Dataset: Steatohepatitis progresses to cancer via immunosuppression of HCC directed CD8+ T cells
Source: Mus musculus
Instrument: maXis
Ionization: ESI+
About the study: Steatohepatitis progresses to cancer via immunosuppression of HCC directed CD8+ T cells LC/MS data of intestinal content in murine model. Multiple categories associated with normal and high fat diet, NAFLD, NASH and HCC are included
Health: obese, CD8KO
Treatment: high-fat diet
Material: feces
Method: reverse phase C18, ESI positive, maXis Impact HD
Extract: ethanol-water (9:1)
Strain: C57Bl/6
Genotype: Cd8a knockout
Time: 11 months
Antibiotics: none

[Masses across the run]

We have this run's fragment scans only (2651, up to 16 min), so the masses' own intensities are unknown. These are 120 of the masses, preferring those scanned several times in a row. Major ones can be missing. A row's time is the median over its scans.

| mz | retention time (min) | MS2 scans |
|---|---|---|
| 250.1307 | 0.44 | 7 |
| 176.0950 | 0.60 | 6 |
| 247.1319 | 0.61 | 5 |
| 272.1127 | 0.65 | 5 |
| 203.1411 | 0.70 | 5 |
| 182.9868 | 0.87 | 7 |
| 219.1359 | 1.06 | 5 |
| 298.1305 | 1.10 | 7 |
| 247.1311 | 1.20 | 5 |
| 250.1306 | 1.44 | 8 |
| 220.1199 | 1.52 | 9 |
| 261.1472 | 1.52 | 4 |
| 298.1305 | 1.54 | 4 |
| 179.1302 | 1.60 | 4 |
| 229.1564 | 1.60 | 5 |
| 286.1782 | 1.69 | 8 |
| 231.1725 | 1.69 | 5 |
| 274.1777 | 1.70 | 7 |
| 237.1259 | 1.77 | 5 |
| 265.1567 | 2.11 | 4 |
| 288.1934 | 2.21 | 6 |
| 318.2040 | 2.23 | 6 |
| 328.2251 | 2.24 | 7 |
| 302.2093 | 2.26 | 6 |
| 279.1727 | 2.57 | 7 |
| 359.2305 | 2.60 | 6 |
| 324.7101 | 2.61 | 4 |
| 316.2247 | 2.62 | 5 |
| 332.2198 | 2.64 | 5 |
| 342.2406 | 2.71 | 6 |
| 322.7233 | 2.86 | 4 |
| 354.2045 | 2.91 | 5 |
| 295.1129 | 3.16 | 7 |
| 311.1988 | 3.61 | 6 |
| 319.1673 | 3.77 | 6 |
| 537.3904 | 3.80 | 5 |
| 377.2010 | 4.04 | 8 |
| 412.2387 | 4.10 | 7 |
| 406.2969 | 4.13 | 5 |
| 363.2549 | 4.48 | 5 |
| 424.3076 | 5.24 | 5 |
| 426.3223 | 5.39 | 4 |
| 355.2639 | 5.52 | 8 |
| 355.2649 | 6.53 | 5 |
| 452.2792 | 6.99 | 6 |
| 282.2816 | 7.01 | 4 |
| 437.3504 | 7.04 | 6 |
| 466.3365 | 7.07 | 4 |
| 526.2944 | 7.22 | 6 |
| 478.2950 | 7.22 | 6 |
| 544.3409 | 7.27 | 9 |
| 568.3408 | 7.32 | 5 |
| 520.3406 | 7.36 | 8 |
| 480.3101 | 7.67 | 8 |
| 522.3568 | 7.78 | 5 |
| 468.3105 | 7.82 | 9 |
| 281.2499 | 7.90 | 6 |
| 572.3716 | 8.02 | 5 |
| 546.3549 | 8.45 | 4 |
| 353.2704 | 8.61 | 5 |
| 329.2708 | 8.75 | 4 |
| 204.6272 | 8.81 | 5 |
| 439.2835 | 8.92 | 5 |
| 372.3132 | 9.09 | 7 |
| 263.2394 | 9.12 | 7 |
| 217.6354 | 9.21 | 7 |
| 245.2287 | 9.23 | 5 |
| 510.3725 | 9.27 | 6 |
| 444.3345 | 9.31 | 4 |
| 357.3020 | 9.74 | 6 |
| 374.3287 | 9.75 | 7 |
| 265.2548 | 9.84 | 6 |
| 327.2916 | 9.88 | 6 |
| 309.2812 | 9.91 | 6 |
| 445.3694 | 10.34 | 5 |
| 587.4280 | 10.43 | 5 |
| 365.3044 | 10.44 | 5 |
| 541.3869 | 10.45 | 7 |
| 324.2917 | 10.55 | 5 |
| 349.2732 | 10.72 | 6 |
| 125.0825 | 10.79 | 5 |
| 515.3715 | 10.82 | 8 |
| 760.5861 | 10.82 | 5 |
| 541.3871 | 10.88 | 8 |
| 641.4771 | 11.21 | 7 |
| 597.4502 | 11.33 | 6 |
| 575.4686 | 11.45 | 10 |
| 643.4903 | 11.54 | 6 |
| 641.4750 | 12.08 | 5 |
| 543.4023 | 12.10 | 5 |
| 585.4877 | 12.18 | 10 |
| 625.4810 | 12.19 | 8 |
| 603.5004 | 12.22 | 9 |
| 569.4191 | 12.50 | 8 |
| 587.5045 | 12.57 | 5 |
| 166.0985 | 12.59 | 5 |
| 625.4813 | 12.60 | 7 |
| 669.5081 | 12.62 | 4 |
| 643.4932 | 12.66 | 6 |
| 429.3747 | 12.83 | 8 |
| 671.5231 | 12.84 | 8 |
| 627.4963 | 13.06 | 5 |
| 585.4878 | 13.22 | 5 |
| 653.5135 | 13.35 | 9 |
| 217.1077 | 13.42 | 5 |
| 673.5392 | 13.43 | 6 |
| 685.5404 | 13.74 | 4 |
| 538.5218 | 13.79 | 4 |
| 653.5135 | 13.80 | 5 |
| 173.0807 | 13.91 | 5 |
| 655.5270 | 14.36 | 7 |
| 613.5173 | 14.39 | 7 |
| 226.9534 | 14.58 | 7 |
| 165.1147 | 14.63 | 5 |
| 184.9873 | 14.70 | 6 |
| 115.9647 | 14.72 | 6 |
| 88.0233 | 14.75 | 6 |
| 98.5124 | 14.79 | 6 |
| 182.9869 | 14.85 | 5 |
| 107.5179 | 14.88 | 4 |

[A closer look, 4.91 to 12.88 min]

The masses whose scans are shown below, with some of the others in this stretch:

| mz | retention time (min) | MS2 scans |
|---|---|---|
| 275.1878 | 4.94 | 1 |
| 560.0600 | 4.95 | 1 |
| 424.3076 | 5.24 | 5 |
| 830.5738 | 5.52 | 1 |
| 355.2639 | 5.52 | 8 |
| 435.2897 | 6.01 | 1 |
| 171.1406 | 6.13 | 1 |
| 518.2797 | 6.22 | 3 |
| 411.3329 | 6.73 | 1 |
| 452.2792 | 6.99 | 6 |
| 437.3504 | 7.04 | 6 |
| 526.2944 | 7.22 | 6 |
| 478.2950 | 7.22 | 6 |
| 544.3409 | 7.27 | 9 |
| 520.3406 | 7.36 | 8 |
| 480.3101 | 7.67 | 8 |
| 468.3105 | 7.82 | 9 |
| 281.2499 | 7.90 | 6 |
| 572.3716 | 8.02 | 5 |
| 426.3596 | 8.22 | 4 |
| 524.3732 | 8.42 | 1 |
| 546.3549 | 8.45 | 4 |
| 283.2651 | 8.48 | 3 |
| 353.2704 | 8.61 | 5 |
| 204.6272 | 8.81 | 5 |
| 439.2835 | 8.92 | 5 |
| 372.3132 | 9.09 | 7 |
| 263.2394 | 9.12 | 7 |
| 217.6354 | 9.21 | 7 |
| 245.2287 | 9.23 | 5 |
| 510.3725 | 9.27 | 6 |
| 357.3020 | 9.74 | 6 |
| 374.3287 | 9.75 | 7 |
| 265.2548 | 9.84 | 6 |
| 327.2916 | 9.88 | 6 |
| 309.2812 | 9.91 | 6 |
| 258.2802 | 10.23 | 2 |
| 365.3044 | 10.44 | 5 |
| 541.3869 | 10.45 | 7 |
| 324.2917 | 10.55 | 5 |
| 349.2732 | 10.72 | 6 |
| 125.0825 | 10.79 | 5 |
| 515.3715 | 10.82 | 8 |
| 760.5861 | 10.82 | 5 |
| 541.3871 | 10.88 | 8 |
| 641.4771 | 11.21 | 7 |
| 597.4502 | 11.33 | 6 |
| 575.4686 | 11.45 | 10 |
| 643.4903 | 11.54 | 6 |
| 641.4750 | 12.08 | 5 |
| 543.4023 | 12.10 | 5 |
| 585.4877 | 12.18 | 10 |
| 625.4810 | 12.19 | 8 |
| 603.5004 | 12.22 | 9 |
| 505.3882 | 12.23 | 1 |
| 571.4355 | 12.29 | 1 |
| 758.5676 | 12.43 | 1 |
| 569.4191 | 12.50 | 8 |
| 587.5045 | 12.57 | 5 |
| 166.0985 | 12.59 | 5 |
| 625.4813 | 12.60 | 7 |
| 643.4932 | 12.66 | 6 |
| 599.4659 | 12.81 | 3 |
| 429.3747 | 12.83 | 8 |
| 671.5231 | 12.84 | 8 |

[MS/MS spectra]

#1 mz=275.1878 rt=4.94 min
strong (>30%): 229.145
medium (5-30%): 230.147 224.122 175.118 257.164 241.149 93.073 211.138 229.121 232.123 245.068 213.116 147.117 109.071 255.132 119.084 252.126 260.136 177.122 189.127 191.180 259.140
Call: Ion formula probably C14H27O5+. A better scan would help confirm this. Much of the strong signal is not assigned to this ion.

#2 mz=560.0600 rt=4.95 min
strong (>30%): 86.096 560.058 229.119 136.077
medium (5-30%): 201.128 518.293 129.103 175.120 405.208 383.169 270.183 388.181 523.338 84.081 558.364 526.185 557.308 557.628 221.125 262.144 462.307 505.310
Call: By mass alone: 86.096 C5H12N+, 84.081 C5H10N+.

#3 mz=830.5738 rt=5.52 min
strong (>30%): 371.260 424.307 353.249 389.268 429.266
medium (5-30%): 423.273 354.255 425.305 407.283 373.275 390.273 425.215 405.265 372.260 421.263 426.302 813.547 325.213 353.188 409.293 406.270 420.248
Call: Ion formula probably C48H80NO10+. Another ion of the same compound would help confirm this.
Peaks:
- m/z 353.249 C24H33O2+
- m/z 371.260 C24H35O3+
- m/z 373.275 C24H37O3+
- m/z 389.268 C24H37O4+
- m/z 405.265 C24H37O5+
- m/z 407.283 C24H39O5+
- m/z 409.293 C31H37+
- m/z 421.263 C24H37O6+
- m/z 424.307 C24H42NO5+
- m/z 425.215 C29H29O3+
- m/z 425.305 C28H41O3+
- m/z 426.302 C27H40NO3+
- m/z 429.266 C26H37O5+

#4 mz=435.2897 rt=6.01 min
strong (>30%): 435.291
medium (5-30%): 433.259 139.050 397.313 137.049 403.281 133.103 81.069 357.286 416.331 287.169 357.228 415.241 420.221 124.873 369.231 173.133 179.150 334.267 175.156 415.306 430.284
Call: Ion formula probably C27H40NaO3+. Another ion of the same compound would help confirm this.

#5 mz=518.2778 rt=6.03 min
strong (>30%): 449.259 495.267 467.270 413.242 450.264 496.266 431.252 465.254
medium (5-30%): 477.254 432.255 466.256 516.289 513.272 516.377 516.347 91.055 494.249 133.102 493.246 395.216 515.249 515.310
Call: By mass alone: 133.102 C10H13+, 91.055 C7H7+.

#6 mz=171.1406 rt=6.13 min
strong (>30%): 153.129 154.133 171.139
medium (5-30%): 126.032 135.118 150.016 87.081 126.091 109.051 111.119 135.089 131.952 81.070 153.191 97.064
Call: Mass differences fit C2H4O2 to 111.119. By mass alone: 111.119 C8H15+.

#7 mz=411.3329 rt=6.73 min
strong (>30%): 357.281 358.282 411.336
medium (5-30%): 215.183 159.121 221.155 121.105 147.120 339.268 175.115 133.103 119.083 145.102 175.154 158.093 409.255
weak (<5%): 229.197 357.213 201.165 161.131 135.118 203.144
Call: Ion formula probably C24H44NO4+. The selected precursor is its M+1 isotope peak.

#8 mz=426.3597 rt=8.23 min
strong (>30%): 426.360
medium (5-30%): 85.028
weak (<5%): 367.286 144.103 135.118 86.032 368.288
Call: Lipid: CAR 18:1 (C25H47NO4, [M+H]+).
Peaks:
- m/z 85.028 C4H5O2+
- m/z 135.118 C10H15+
- m/z 144.103 C7H14NO2+
- m/z 367.286 C22H39O4+ (loss of C3H9N)
- m/z 426.360 precursor

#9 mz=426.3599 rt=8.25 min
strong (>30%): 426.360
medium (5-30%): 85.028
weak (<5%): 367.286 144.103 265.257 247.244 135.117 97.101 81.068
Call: The ion is C25H48NO4+. Class: Fatty Acyls.
Peaks:
- m/z 85.028 C4H5O2+
- m/z 97.101 C7H13+
- m/z 135.117 C10H15+
- m/z 144.103 C7H14NO2+
- m/z 247.244 C18H31+
- m/z 265.257 C18H33O+
- m/z 367.286 C22H39O4+ (loss of C3H9N)
- m/z 426.360 precursor

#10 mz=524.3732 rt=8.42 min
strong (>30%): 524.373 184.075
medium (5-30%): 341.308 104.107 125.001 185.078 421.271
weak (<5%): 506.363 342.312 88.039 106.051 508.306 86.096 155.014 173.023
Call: [M+H]+ of LPC 18:0, C26H54NO7P (rule-based lipid annotation).
Peaks:
- m/z 88.039 C3H6NO2+
- m/z 104.107 C5H14NO+
- m/z 106.051 C3H8NO3+
- m/z 125.001 C2H6O4P+
- m/z 341.308 C21H41O3+
- m/z 421.271 C21H42O6P+
- m/z 506.363 C26H53NO6P+ (loss of H2O)
- m/z 524.373 precursor

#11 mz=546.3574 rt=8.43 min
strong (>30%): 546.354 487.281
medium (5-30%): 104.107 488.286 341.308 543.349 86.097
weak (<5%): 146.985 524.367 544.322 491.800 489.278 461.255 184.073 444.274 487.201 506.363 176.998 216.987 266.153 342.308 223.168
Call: Appears at about the same time as scan 10, and the two masses fit one molecule, C26H54NO7P, as [M+H]+ there and [M+Na]+ here. [M+Na]+ of C26H54NO7P. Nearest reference: LPC 18:0; the fit is partial. (lysophosphatidylcholine).
Peaks:
- m/z 86.097 C5H12N+
- m/z 104.107 C5H14NO+
- m/z 146.985 C4H4O4P+
- m/z 341.308 C21H41O3+
- m/z 487.281 C23H45NaO7P+ (loss of C3H9N)
- m/z 546.354 precursor

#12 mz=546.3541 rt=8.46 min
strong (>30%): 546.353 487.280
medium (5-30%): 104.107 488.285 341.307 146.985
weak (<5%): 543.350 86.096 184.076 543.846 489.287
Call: Comes out with scan 10, and the two masses fit one molecule, C26H54NO7P, as [M+H]+ there and [M+Na]+ here. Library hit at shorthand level: LPC 18:0 | C26H54NO7P | [M+Na]+. Belongs to lysophosphatidylcholine.
Peaks:
- m/z 86.096 C5H12N+
- m/z 104.107 C5H14NO+
- m/z 146.985 C4H4O4P+
- m/z 341.307 C21H41O3+
- m/z 487.280 C23H45NaO7P+ (loss of C3H9N)
- m/z 546.353 precursor

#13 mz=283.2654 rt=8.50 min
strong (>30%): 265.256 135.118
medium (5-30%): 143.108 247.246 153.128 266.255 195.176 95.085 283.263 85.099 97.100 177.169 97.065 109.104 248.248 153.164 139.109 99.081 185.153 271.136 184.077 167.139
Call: The ion is C18H35O2+.
Ranked candidates for C18H34O2 [M+H]+:
- 5-tetradecyloxolan-2-one, CCCCCCCCCCCCCCC1CCC(=O)O1: 10%
- 6-tridecyloxan-2-one, CCCCCCCCCCCCCC1CCCC(=O)O1: 6%
- not listed: 84%
Peaks:
- m/z 95.085 C7H11+
- m/z 97.065 C6H9O+
- m/z 97.100 C7H13+
- m/z 99.081 C6H11O+
- m/z 135.118 C10H15+
- m/z 143.108 C8H15O2+
- m/z 153.128 C10H17O+
- m/z 153.164 C11H21+
- m/z 195.176 C13H23O+ (loss of C5H12O)
- m/z 247.246 C18H31+ (loss of 2 H2O)
- m/z 265.256 C18H33O+ (loss of H2O)
- m/z 283.263 precursor

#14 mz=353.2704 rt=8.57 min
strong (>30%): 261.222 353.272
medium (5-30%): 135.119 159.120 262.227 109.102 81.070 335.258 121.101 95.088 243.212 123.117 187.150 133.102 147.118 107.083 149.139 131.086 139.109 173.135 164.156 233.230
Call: The ion is C21H37O4+.
Peaks:
- m/z 81.070 C6H9+
- m/z 109.102 C8H13+
- m/z 121.101 C9H13+
- m/z 123.117 C9H15+
- m/z 131.086 C10H11+
- m/z 133.102 C10H13+
- m/z 147.118 C11H15+
- m/z 173.135 C13H17+
- m/z 187.150 C14H19+
- m/z 233.230 C17H29+
- m/z 243.212 C18H27+
- m/z 261.222 C18H29O+ (loss of C3H8O3)
- m/z 335.258 C21H35O3+ (loss of H2O)
- m/z 353.272 precursor

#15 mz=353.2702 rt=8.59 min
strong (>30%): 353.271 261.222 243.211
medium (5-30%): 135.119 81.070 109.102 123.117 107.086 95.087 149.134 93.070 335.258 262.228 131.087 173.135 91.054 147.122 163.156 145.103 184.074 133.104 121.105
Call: The ion is C21H37O4+.
Peaks:
- m/z 81.070 C6H9+
- m/z 91.054 C7H7+
- m/z 93.070 C7H9+
- m/z 95.087 C7H11+
- m/z 107.086 C8H11+
- m/z 109.102 C8H13+
- m/z 123.117 C9H15+
- m/z 131.087 C10H11+
- m/z 135.119 C10H15+
- m/z 145.103 C11H13+
- m/z 149.134 C11H17+
- m/z 173.135 C13H17+
- m/z 243.211 C18H27+
- m/z 261.222 C18H29O+ (loss of C3H8O3)
- m/z 335.258 C21H35O3+ (loss of H2O)
- m/z 353.271 precursor

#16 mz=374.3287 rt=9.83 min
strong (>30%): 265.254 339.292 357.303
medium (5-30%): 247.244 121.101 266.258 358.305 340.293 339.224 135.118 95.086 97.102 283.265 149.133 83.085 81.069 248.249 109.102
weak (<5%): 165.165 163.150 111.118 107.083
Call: Lipid MG 18:1 (C21H40O4, [M+NH4]+); chains and positions are not fixed.
Peaks:
- m/z 81.069 C6H9+
- m/z 83.085 C6H11+
- m/z 95.086 C7H11+
- m/z 97.102 C7H13+
- m/z 109.102 C8H13+
- m/z 111.118 C8H15+
- m/z 121.101 C9H13+
- m/z 135.118 C10H15+
- m/z 149.133 C11H17+
- m/z 163.150 C12H19+
- m/z 165.165 C12H21+
- m/z 247.244 C18H31+
- m/z 265.254 C18H33O+
- m/z 283.265 C18H35O2+ (loss of C3H9NO2)
- m/z 339.292 C21H39O3+ (loss of H2O + NH3)
- m/z 357.303 C21H41O4+ (loss of NH3)

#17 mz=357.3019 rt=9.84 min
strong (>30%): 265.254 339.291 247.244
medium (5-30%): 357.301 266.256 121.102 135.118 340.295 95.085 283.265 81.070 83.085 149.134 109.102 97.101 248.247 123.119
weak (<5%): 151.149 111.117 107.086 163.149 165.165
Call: Elutes with scan 16, and together they fit one molecule, C21H40O4, as [M+NH4]+ there and [M+H]+ here. C21H40O4, seen as [M+H]+: MG 18:1. The chain is known only by its carbons and double bonds.
Peaks:
- m/z 81.070 C6H9+
- m/z 83.085 C6H11+
- m/z 95.085 C7H11+
- m/z 97.101 C7H13+
- m/z 107.086 C8H11+
- m/z 109.102 C8H13+
- m/z 111.117 C8H15+
- m/z 121.102 C9H13+
- m/z 123.119 C9H15+
- m/z 135.118 C10H15+
- m/z 149.134 C11H17+
- m/z 151.149 C11H19+
- m/z 163.149 C12H19+
- m/z 165.165 C12H21+
- m/z 247.244 C18H31+
- m/z 265.254 C18H33O+ (loss of C3H8O3)
- m/z 283.265 C18H35O2+ (loss of C3H6O2)
- m/z 339.291 C21H39O3+ (loss of H2O)
- m/z 357.301 precursor

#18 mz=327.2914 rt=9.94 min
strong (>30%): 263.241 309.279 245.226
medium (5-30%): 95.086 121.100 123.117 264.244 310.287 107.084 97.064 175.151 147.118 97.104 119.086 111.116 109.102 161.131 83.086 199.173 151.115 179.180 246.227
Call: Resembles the [M+H]+ spectrum of MG 18:2 (m/z 355.2843); the precursor differs by -CO. Ion C20H39O3+, neutral C20H38O3. The link is tentative.
Peaks:
- m/z 83.086 C6H11+
- m/z 95.086 C7H11+
- m/z 97.064 C6H9O+
- m/z 109.102 C8H13+
- m/z 111.116 C8H15+
- m/z 119.086 C9H11+
- m/z 123.117 C9H15+
- m/z 147.118 C11H15+
- m/z 179.180 C13H23+
- m/z 245.226 C18H29+
- m/z 263.241 C18H31O+
- m/z 309.279 C20H37O2+ (loss of H2O)

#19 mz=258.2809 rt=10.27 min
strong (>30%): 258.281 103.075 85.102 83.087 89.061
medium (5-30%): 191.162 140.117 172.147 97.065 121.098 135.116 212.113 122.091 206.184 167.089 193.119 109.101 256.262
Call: By mass alone: 85.102 C6H13+.

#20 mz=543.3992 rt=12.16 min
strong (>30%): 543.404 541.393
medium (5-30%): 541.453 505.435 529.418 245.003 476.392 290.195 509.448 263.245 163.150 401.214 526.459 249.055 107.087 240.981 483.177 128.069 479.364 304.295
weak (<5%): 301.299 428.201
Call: By mass alone: 163.150 C12H19+, 107.087 C8H11+.

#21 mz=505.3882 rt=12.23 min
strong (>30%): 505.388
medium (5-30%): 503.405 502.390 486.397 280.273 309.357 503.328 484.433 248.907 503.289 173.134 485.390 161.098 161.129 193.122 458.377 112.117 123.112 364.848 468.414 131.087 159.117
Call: By mass alone: 173.134 C13H17+, 131.087 C10H11+.

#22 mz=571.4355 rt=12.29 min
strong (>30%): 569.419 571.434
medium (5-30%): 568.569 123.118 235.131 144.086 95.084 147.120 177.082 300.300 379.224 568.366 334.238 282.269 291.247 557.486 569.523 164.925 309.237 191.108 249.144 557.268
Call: By mass alone: 123.118 C9H15+.

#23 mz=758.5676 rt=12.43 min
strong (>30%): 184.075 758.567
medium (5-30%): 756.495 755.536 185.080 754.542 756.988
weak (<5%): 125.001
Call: C42H81NO8P+; most likely C42H80NO8P as [M+H]+. No structure assigned. A better scan would help confirm this.
Peaks:
- m/z 125.001 C2H6O4P+
- m/z 184.075 C5H15NO4P+
- m/z 758.567 precursor

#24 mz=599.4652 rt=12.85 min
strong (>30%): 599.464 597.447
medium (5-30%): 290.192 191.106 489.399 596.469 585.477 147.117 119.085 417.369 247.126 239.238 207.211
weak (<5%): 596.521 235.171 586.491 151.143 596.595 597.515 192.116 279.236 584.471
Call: Ranked ion formulas (unconfirmed): C33H63N2O7+, score 0.16.

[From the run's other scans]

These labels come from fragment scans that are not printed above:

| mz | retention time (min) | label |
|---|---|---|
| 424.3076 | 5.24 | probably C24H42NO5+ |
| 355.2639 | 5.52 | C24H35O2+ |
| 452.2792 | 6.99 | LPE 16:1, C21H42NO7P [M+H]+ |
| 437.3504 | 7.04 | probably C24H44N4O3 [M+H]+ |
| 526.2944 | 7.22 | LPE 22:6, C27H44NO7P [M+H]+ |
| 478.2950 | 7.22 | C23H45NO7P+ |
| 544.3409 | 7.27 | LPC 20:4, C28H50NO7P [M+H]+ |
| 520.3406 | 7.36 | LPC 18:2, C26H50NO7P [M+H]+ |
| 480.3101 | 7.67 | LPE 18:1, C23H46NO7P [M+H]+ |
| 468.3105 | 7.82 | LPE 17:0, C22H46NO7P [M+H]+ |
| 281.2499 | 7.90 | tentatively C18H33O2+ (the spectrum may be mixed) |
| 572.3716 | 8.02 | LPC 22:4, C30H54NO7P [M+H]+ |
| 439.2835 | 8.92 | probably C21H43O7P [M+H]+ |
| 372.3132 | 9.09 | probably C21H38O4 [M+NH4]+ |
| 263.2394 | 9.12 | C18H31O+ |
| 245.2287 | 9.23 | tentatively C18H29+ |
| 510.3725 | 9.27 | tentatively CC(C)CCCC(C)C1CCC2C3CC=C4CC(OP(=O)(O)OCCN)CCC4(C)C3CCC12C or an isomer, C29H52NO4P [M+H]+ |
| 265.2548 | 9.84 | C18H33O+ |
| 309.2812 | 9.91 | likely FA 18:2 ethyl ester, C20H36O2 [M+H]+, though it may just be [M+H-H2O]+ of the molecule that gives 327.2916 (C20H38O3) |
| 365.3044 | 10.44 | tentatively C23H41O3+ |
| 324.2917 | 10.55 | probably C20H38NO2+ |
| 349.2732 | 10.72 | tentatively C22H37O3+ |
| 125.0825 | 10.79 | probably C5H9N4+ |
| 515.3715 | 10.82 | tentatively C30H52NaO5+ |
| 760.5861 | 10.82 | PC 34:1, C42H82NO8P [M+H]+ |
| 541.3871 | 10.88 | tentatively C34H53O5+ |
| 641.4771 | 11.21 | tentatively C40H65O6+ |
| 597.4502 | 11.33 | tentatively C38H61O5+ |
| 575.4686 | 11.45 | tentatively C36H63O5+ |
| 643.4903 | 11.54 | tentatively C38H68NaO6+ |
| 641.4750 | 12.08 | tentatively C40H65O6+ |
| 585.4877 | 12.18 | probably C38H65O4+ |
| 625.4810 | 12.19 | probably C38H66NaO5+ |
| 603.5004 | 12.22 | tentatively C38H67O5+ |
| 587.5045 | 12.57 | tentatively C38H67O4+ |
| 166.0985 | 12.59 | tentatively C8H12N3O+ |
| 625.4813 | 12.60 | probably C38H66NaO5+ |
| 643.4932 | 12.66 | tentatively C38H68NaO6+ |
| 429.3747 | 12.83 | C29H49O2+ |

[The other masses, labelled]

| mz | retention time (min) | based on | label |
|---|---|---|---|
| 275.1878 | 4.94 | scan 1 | tentatively C14H27O5+ (the spectrum may be mixed) |
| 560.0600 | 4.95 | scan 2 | unlabelled |
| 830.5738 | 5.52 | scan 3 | tentatively C48H80NO10+ |
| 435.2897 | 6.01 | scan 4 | tentatively C27H40NaO3+ |
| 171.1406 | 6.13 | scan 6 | unlabelled |
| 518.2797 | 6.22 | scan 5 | unlabelled |
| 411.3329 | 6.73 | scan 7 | perhaps an isotope peak of C24H44NO4+ |
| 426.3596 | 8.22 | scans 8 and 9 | CAR 18:1, C25H47NO4 [M+H]+ |
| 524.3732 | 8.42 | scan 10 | LPC 18:0, C26H54NO7P [M+H]+ |
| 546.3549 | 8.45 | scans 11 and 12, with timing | probably [M+Na]+ of the molecule that gives 524.3732 (LPC 18:0) |
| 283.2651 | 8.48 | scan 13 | C18H35O2+ |
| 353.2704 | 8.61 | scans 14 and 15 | C21H37O4+ |
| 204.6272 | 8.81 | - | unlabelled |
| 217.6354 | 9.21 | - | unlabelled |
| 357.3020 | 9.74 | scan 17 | putatively MG 18:1, C21H40O4 [M+H]+ |
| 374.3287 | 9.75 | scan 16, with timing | probably [M+NH4]+ of the molecule that gives 357.3020 (putatively MG 18:1) |
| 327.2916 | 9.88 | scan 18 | probably C20H38O3 [M+H]+ |
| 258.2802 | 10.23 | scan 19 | unlabelled |
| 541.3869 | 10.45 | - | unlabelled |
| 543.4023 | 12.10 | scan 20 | unlabelled |
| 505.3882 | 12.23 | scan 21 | unlabelled |
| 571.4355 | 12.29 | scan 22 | unlabelled |
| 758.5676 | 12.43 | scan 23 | probably C42H80NO8P [M+H]+ |
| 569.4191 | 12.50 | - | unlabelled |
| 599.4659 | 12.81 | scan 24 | unlabelled |
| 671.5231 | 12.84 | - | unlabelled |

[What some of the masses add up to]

- At 8.42 min, 2 masses probably come from one molecule, LPC 18:0 (C26H54NO7P): 524.3732 [M+H]+ and 546.3549 [M+Na]+.
- At 9.74 min, 2 masses probably come from one molecule, putatively MG 18:1 (C21H40O4): 357.3020 [M+H]+ and 374.3287 [M+NH4]+.